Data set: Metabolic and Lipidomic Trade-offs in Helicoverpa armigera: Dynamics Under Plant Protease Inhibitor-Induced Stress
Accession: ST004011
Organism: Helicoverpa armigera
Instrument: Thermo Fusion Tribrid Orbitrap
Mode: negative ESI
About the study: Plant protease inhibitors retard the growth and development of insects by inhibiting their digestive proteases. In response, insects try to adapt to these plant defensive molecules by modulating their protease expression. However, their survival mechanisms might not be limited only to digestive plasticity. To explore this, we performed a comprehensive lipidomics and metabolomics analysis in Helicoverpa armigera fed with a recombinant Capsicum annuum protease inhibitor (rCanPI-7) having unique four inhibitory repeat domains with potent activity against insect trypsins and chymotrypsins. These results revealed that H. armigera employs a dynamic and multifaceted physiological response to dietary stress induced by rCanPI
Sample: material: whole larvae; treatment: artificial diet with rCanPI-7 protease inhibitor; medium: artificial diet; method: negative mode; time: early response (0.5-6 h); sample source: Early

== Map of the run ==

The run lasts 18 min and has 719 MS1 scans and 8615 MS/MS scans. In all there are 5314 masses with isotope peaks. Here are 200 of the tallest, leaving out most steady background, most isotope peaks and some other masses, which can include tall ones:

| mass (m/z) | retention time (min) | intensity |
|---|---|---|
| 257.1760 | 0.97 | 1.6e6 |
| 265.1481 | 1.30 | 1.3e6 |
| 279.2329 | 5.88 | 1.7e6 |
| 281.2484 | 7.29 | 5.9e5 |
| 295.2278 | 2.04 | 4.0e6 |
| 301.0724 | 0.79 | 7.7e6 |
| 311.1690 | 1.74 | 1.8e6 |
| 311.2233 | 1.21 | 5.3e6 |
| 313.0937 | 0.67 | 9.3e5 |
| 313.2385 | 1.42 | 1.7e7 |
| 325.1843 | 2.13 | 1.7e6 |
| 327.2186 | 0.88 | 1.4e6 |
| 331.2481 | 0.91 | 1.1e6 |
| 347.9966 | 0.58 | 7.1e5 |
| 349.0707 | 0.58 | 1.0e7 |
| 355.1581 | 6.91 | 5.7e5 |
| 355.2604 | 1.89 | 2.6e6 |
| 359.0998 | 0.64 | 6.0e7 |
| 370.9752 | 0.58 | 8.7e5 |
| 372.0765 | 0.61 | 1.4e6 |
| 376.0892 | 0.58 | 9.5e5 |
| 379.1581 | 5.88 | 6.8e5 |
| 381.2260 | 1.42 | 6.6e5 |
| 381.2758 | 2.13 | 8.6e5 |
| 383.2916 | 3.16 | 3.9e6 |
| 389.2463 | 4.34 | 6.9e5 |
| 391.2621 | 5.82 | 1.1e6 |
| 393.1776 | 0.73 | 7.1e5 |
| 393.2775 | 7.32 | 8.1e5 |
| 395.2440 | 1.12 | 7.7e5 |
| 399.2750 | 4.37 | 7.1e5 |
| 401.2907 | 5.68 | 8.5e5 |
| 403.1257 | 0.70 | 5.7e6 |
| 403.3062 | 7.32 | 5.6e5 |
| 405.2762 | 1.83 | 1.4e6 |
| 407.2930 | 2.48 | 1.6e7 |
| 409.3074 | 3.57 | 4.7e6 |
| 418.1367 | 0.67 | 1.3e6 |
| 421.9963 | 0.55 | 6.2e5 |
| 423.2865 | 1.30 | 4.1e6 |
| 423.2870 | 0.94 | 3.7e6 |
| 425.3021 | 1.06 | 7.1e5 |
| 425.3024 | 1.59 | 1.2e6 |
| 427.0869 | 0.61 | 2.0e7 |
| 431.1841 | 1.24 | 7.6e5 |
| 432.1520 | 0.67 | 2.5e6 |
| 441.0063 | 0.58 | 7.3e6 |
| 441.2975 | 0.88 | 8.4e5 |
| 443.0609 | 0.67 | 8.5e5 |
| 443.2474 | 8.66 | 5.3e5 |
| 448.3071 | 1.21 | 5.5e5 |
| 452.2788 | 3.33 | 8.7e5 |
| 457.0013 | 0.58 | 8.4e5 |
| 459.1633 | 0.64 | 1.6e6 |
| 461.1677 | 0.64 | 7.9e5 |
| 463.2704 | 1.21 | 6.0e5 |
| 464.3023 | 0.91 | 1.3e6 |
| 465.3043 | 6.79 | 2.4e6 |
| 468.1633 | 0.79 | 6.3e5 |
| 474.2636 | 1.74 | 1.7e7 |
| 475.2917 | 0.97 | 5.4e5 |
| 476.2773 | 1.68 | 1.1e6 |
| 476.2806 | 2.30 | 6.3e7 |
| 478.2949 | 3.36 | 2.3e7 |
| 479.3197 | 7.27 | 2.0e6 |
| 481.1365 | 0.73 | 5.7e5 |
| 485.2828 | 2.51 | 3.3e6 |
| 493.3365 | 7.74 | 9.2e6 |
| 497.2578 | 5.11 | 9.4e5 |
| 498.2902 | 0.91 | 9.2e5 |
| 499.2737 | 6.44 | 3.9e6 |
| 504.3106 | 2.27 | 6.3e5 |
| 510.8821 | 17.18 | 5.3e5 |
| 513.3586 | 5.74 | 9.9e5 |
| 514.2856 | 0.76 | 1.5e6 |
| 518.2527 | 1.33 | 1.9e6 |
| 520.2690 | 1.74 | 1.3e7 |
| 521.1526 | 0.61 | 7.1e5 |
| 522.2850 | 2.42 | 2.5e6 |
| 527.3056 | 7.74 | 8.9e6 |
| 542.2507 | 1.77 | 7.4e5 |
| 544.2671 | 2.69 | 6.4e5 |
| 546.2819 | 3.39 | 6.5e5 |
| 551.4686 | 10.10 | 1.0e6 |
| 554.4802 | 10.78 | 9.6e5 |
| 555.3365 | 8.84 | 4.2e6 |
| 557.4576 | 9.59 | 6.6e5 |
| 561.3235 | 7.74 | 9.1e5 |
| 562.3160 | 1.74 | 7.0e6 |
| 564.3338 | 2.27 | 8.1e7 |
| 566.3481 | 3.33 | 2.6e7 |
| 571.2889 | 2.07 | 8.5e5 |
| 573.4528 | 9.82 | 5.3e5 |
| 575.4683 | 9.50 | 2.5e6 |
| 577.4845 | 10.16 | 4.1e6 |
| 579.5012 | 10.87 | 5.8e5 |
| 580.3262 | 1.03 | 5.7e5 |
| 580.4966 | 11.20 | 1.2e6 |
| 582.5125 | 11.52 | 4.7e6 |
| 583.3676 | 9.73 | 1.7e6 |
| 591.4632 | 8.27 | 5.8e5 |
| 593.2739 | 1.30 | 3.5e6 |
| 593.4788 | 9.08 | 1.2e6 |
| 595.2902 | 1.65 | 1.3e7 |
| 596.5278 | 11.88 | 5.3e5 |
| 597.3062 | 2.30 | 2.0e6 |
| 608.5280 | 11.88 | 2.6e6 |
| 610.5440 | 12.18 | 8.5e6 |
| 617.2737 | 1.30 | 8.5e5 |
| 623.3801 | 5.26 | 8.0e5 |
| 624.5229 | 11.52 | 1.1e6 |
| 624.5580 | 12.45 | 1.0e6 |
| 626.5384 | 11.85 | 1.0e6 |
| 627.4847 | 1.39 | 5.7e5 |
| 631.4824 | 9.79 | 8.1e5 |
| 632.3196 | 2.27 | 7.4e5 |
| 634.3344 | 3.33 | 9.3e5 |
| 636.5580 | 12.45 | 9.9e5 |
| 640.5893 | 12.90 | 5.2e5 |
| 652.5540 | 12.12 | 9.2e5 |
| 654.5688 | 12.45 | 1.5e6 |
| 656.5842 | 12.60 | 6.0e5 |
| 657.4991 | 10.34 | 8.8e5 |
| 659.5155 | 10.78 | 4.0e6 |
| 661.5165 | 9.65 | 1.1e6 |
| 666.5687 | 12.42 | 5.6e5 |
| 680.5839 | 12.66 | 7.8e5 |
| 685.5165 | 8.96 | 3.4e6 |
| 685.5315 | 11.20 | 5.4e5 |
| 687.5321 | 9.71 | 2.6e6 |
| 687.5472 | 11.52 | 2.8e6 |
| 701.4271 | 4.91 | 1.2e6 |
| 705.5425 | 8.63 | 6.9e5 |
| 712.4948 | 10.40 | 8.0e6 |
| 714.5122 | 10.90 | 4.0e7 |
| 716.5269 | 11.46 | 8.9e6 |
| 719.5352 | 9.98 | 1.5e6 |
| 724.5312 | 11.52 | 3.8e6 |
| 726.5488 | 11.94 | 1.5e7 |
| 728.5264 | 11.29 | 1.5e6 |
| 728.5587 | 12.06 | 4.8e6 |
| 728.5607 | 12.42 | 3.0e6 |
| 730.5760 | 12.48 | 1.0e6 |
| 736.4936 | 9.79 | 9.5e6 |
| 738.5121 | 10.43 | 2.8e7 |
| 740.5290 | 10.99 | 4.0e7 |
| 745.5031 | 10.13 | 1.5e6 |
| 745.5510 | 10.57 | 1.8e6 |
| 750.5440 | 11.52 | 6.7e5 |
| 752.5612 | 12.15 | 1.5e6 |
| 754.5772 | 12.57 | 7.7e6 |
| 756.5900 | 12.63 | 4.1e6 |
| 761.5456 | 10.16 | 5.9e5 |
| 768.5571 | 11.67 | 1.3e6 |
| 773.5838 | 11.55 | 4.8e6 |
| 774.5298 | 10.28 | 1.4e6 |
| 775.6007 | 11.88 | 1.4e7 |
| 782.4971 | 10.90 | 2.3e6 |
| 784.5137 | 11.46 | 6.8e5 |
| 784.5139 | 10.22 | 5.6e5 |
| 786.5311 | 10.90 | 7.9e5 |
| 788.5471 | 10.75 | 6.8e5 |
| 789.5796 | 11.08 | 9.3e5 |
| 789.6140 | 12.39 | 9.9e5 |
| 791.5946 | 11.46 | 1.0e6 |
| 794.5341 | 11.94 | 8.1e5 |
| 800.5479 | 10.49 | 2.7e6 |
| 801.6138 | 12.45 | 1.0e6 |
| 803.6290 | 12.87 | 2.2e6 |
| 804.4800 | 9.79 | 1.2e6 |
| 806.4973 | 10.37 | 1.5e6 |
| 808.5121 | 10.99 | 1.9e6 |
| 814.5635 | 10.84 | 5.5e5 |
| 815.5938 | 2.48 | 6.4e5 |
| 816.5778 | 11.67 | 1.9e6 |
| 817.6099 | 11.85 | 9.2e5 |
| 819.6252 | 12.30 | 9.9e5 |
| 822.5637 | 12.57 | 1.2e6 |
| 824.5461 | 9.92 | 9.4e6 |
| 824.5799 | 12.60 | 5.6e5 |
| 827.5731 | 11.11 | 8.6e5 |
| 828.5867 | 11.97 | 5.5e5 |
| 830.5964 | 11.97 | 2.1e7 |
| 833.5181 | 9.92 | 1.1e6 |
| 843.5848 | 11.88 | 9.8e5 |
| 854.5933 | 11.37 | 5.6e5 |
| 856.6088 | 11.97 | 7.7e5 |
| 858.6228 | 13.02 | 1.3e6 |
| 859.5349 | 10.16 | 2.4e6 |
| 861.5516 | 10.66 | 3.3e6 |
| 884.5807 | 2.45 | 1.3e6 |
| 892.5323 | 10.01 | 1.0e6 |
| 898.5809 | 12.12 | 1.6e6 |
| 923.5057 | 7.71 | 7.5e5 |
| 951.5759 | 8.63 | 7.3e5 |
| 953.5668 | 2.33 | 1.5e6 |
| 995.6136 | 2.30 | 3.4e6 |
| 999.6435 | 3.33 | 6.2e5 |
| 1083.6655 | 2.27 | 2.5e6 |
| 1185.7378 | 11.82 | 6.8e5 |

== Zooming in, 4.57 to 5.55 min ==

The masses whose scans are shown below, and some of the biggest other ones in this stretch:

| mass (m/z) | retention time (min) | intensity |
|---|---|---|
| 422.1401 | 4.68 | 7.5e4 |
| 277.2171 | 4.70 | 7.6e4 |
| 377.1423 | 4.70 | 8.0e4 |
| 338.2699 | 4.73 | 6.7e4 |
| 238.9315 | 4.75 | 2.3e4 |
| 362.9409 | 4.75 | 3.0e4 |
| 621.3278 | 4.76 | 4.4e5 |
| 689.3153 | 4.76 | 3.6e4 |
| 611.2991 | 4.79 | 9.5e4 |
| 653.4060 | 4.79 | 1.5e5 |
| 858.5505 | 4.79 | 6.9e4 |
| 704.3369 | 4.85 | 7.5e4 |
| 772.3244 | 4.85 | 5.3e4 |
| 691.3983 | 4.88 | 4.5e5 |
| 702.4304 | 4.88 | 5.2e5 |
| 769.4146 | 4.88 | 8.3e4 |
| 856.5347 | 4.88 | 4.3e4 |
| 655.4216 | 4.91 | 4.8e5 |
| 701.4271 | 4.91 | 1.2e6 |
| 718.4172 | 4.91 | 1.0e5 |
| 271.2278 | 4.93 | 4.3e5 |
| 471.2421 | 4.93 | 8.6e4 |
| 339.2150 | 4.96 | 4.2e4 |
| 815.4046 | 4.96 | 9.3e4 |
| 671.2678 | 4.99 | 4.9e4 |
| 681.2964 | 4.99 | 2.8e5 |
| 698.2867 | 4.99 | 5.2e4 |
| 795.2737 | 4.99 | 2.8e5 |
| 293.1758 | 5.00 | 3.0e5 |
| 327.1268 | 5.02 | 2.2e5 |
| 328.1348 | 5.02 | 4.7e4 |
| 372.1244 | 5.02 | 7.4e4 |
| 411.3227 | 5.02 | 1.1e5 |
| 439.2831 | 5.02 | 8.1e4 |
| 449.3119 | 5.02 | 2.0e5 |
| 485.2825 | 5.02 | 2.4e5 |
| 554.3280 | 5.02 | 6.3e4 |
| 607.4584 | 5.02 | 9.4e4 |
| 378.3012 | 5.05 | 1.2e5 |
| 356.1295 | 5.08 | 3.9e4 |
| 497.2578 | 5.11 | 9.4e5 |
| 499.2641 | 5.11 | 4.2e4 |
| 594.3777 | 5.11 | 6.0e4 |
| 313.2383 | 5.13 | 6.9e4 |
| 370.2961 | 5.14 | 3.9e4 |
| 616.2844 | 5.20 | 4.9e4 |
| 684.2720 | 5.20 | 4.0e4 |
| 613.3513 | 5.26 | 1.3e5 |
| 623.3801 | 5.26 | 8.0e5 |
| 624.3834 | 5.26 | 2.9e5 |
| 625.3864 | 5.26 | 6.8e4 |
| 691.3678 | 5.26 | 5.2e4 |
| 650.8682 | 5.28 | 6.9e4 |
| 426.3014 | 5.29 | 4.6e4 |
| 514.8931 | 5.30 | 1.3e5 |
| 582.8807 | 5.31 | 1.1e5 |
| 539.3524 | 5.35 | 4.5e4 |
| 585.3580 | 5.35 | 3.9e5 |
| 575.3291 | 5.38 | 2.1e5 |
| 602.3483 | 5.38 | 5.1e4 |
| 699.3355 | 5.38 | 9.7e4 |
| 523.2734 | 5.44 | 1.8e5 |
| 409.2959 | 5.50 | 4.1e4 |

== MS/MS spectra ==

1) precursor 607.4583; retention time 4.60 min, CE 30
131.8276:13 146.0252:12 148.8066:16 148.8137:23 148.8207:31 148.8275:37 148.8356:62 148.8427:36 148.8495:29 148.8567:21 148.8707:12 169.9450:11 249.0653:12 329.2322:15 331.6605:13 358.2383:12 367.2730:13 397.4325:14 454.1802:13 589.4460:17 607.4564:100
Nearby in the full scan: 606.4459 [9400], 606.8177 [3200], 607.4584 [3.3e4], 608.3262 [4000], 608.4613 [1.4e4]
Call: Best ion formula, uncertain: C36H63O7-. A better scan would help confirm this. Some main peaks are unassigned, so the spectrum may be mixed.

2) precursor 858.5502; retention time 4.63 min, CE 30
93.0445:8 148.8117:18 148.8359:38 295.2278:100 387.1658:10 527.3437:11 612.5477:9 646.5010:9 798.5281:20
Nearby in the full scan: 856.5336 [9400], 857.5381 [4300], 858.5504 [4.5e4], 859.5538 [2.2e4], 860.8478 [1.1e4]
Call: Likely the lipid PC 36:4;O2 (C44H80NO10P, [M+HCOO]-).

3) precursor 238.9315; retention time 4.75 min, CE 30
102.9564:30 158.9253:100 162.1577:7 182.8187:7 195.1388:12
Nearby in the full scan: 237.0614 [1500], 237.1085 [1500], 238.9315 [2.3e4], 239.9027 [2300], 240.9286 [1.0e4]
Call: Reads as inorganic or metal-containing ion. A better scan would help confirm this.

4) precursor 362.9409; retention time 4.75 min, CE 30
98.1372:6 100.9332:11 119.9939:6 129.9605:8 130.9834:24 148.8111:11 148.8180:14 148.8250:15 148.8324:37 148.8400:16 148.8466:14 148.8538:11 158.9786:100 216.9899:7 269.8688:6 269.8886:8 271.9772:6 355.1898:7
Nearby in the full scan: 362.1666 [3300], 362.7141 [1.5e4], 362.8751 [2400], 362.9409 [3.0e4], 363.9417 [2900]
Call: Reads as inorganic or metal-containing ion.

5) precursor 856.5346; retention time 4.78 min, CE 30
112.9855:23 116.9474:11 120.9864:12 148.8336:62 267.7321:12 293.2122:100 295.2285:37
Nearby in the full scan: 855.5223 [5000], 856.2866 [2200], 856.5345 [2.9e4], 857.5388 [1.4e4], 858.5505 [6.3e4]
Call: Tentatively CCCCCC1OC1CC=CCCCCCCCC(=O)OC(COC(=O)CCCCCCCCc1oc(CCC)c(C)c1C)COP(=O)([O-])OCC[N+](C)(C)C or a related isomer (C44H78NO10P, [M+HCOO]-).

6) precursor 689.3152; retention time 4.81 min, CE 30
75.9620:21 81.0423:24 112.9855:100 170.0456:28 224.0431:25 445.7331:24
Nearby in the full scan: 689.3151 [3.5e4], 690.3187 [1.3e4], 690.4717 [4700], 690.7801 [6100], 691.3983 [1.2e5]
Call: Tentative formulas, best first: C39H44F3N4O2S- 0.16.

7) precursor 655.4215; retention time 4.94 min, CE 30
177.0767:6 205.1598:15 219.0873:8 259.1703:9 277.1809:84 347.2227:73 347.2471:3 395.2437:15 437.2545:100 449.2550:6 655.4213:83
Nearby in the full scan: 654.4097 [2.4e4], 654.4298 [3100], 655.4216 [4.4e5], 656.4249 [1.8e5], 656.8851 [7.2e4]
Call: Likely formula C39H60O8 ([M-H]-, ion C39H59O8-).
Annotated peaks:
177.0767 C7H13O5-
205.1598 C14H21O-
219.0873 C9H15O6-
259.1703 C17H23O2-
277.1809 C17H25O3-
347.2227 C21H31O4-
395.2437 C22H35O6-
437.2545 C24H37O7-
449.2550 C25H37O7-
655.4213 C39H59O8- (precursor)
Candidates for C39H60O8 [M-H]-, with the chance of each:
0.55 CC(C)(C)c1cc(CCC(=O)OCC(CO)(CO)COC(=O)CCc2cc(C(C)(C)C)c(O)c(C(C)(C)C)c2)cc(C(C)(C)C)c1O
0.45 something else

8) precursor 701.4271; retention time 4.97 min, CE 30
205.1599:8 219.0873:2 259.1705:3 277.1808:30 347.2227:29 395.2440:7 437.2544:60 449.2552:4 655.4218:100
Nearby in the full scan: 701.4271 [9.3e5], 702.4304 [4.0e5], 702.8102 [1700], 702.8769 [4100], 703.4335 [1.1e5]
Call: Elutes with scan 7, and together they fit one molecule, C39H60O8, as [M-H]- there and [M+HCOO]- here. That would make the ion C40H61O10-.
Annotated peaks:
205.1599 C14H21O-
277.1808 C17H25O3-
347.2227 C21H31O4-
395.2440 C22H35O6-
437.2544 C24H37O7-
655.4218 C39H59O8- loss of CH2O2

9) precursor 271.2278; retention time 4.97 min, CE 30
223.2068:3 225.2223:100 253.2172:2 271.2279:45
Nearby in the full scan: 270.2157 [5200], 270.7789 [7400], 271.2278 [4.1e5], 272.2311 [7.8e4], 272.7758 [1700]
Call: Ion formula C16H31O3-; adduct and structure open. Likely class: Fatty Acyls.
Annotated peaks:
225.2223 C15H29O- loss of CH2O2
271.2279 C16H31O3- (precursor)

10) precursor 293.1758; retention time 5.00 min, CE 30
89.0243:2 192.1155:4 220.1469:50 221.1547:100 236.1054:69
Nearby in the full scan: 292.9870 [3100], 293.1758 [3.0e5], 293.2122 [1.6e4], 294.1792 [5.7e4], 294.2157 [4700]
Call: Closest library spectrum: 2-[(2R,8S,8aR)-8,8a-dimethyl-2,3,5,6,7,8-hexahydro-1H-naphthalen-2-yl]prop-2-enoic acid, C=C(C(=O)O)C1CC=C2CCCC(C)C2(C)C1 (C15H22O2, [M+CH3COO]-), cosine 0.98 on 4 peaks; too weak to name it. Tentative formulas, best first: C17H25O4- 0.88.

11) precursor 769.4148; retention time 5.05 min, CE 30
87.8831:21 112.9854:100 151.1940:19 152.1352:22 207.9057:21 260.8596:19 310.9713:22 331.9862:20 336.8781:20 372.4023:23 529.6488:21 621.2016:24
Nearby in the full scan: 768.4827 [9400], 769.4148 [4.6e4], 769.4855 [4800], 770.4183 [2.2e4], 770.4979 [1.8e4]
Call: Comes out with scan 7, and together they fit one molecule, C39H60O8, as [M-H]- there and [M+CF3COO]- here. The ion is then C41H60F3O10-.

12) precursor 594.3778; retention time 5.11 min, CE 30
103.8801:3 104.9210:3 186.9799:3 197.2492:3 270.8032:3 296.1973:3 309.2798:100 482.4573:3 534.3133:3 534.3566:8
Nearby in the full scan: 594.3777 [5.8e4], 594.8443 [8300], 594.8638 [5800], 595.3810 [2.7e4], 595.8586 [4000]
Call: [M+HCOO]- of LPC 20:1, C28H56NO7P (rule-based lipid annotation). The chain is known only by its carbons and double bonds.
Annotated peaks:
309.2798 C20H37O2-
534.3566 C27H53NO7P- loss of C2H4O2

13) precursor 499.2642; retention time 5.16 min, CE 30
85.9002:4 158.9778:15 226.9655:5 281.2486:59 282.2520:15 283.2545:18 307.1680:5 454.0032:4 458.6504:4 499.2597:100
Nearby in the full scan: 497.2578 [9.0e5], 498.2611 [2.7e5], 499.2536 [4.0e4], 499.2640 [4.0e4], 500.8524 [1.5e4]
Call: Likely formula C26H42O7S ([M-H]-, ion C26H41O7S-). The selected precursor is its M+2 isotope peak. The spectrum may be mixed.

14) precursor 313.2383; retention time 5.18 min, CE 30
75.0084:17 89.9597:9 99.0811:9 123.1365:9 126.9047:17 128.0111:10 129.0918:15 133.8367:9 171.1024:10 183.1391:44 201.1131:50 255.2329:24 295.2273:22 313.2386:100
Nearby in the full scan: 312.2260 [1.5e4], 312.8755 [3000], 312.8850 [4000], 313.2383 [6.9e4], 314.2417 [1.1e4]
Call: Ion formula C18H33O4-; adduct and structure open.
Annotated peaks:
75.0084 C2H3O3-
99.0811 C6H11O-
129.0918 C7H13O2-
171.1024 C9H15O3-
183.1391 C11H19O2-
201.1131 C10H17O4-
255.2329 C16H31O2- loss of C2H2O2
295.2273 C18H31O3- loss of H2O
313.2386 C18H33O4- (precursor)

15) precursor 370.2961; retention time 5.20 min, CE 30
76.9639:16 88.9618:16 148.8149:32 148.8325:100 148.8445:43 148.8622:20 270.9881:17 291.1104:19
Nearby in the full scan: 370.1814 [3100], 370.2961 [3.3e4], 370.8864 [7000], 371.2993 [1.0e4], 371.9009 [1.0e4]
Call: Best ion formula, uncertain: C21H40NO4-. A better scan would help confirm this. Some main peaks are unassigned, so the spectrum may be mixed.

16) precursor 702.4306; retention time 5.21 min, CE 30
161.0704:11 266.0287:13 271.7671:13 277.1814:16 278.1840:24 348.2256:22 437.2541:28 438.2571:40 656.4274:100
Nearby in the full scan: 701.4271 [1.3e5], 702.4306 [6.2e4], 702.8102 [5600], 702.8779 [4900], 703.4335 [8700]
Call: Ion formula C40H61O10-; adduct and structure open. The selected precursor is its M+1 isotope peak.

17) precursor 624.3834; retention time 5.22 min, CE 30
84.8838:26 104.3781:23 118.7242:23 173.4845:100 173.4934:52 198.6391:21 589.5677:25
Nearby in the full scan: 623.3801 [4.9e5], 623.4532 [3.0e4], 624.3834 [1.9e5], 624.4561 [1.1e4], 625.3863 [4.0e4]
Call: Best ion formula, uncertain: C34H55O10-. The selected precursor is its M+1 isotope peak.

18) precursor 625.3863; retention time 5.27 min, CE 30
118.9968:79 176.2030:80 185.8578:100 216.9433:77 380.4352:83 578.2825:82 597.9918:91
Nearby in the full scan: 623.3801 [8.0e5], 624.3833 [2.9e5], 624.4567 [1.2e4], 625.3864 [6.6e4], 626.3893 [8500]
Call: Best ion formula, uncertain: C34H55O10-. The selected precursor is its M+2 isotope peak.

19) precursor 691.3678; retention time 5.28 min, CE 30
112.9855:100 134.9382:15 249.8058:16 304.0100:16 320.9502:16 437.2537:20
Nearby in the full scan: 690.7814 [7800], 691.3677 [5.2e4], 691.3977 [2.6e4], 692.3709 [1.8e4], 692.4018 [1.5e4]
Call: Best ion formula, uncertain: C35H56NaO12-. This ion alone may not settle the call.
Annotated peaks:
112.9855 C2H2NaO4-

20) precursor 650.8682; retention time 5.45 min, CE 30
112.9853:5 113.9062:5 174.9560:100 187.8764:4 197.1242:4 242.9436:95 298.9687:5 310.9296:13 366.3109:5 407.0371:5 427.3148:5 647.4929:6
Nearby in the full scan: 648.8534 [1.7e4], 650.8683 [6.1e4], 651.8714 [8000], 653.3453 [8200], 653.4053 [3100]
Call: Reads as inorganic or metal-containing ion. A better scan would help confirm this.

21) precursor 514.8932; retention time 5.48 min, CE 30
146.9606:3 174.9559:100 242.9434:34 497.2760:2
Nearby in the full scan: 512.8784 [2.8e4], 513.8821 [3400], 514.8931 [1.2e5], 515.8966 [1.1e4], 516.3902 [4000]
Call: Reads as inorganic or metal-containing ion.

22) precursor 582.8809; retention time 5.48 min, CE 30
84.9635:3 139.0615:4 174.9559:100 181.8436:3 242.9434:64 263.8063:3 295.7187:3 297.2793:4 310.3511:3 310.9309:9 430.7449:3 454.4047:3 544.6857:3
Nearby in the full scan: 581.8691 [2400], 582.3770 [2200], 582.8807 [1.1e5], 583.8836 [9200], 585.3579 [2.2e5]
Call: Reads as inorganic or metal-containing ion.

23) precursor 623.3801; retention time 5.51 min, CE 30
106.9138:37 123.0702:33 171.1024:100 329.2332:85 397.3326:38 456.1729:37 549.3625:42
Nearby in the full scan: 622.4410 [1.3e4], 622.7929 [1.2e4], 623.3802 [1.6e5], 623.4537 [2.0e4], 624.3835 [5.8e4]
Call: Best ion formula, uncertain: C34H55O10-.
Annotated peaks:
171.1024 C9H15O3-
329.2332 C18H33O5-
397.3326 C24H45O4-

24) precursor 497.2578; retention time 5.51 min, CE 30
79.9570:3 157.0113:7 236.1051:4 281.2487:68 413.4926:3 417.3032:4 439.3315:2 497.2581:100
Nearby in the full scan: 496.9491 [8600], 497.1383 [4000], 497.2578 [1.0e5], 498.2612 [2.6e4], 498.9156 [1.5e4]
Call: Likely formula C26H42O7S ([M-H]-, ion C26H41O7S-).
Annotated peaks:
281.2487 C18H33O2-
417.3032 C26H41O4- loss of SO3
497.2581 C26H41O7S- (precursor)

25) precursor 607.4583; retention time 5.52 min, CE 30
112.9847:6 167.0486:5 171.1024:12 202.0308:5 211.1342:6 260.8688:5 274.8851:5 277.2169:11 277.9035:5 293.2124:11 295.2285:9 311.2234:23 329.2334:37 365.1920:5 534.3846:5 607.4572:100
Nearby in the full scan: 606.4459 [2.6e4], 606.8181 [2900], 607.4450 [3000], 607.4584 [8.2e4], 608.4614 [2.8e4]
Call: Ion formula C36H63O7-; adduct and structure open.
Annotated peaks:
171.1024 C9H15O3-
211.1342 C12H19O3-
277.2169 C18H29O2-
293.2124 C18H29O3-
295.2285 C18H31O3-
311.2234 C18H31O4-
329.2334 C18H33O5-
607.4572 C36H63O7- (precursor)

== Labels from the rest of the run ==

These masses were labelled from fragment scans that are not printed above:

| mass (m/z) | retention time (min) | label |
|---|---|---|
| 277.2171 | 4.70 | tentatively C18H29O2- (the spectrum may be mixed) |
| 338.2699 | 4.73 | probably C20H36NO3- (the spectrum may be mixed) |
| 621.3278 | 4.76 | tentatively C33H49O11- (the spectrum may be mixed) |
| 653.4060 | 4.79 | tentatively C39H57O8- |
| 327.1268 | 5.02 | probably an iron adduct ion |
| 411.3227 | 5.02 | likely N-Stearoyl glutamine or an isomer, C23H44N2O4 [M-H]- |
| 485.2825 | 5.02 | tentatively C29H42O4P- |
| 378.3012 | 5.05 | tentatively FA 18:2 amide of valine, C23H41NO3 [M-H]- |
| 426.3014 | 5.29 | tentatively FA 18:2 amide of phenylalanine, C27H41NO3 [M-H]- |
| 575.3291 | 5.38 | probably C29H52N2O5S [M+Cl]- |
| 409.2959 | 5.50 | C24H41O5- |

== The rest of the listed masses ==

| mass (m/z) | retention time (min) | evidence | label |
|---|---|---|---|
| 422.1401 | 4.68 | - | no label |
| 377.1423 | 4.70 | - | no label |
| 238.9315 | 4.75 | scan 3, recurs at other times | probably an inorganic or metal-containing ion (perhaps background, or a peak's tail) |
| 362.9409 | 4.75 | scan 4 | probably an inorganic or metal-containing ion |
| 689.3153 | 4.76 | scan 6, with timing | probably [M+HCOO+HCOONa]- of the molecule that gives 621.3278 (tentatively C32H48O9) |
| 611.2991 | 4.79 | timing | probably [M+Cl]- of the molecule that gives 621.3278 (tentatively C32H48O9) |
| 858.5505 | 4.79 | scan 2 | likely PC 36:4;O2, C44H80NO10P [M+HCOO]- |
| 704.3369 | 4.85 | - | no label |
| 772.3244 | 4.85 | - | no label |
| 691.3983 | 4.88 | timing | probably [M+Cl]- of the molecule that gives 655.4216 (C39H60O8) |
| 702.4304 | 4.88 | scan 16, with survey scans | probably an isotope peak of 701.4271 |
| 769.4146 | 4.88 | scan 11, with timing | probably [M+CF3COO]- of the molecule that gives 655.4216 (C39H60O8) |
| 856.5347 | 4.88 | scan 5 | tentatively CCCCCC1OC1CC=CCCCCCCCC(=O)OC(COC(=O)CCCCCCCCc1oc(CCC)c(C)c1C)COP(=O)([O-])OCC[N+](C)(C)C or an isomer, C44H78NO10P [M+HCOO]- |
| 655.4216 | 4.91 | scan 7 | probably C39H60O8 [M-H]- |
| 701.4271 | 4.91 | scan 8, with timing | probably [M+HCOO]- of the molecule that gives 655.4216 (C39H60O8) |
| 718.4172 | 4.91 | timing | probably [M+NO3]- of the molecule that gives 655.4216 (C39H60O8) |
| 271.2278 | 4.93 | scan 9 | C16H31O3- |
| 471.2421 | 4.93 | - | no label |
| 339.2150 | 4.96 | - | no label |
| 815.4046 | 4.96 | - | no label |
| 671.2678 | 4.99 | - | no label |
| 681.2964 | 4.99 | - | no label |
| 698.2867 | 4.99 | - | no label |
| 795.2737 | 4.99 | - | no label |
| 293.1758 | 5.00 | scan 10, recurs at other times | no label (perhaps background, or a peak's tail) |
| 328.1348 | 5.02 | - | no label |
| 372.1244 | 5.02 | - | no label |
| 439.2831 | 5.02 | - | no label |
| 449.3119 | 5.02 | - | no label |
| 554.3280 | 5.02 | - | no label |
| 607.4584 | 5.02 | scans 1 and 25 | tentatively C36H63O7- (the spectrum may be mixed) |
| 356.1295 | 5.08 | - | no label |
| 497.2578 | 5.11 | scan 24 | probably C26H42O7S [M-H]- |
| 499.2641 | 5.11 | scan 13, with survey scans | probably an isotope peak of 497.2578 |
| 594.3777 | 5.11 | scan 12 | LPC 20:1, C28H56NO7P [M+HCOO]- |
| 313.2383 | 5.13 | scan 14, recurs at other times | C18H33O4- (perhaps background, or a peak's tail) |
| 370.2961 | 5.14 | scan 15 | tentatively C21H40NO4- (the spectrum may be mixed) |
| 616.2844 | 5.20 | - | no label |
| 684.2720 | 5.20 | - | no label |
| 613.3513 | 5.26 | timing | probably [M+Cl]- of the molecule that gives 623.3801 (tentatively C33H54O8) |
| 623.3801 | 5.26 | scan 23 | tentatively C34H55O10-, which with 613.3513 and 691.3678 fits [M+HCOO]- of C33H54O8 |
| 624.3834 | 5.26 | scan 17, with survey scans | probably an isotope peak of 623.3801 |
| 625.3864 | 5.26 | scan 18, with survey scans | probably an isotope peak of 623.3801 |
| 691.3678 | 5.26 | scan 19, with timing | probably [M+HCOO+HCOONa]- of the molecule that gives 623.3801 (tentatively C33H54O8) |
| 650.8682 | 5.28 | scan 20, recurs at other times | probably an inorganic or metal-containing ion (perhaps background, or a peak's tail) |
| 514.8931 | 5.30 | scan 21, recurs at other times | probably an inorganic or metal-containing ion (perhaps background, or a peak's tail) |
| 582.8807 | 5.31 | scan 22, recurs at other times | probably an inorganic or metal-containing ion (perhaps background, or a peak's tail) |
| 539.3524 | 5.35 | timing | probably [M-H]- of the molecule that gives 575.3291 (C29H52N2O5S) |
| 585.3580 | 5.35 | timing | probably [M+HCOO]- of the molecule that gives 575.3291 (C29H52N2O5S) |
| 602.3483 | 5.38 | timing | probably [M+NO3]- of the molecule that gives 575.3291 (C29H52N2O5S) |
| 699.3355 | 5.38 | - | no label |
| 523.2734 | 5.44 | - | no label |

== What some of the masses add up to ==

- At 4.76 min, 3 masses probably come from one molecule, C32H48O9: 621.3278 [M+HCOO]-, 611.2991 [M+Cl]- and 689.3153 [M+HCOO+HCOONa]-.
- At 4.91 min, 5 masses probably come from one molecule, C39H60O8: 655.4216 [M-H]-, 701.4271 [M+HCOO]-, 691.3983 [M+Cl]-, 718.4172 [M+NO3]- and 769.4146 [M+CF3COO]-.
- At 5.26 min, 3 masses probably come from one molecule, C33H54O8: 623.3801 [M+HCOO]-, 613.3513 [M+Cl]- and 691.3678 [M+HCOO+HCOONa]-.
- At 5.38 min, 4 masses probably come from one molecule, C29H52N2O5S: 575.3291 [M+Cl]-, 539.3524 [M-H]-, 585.3580 [M+HCOO]- and 602.3483 [M+NO3]-.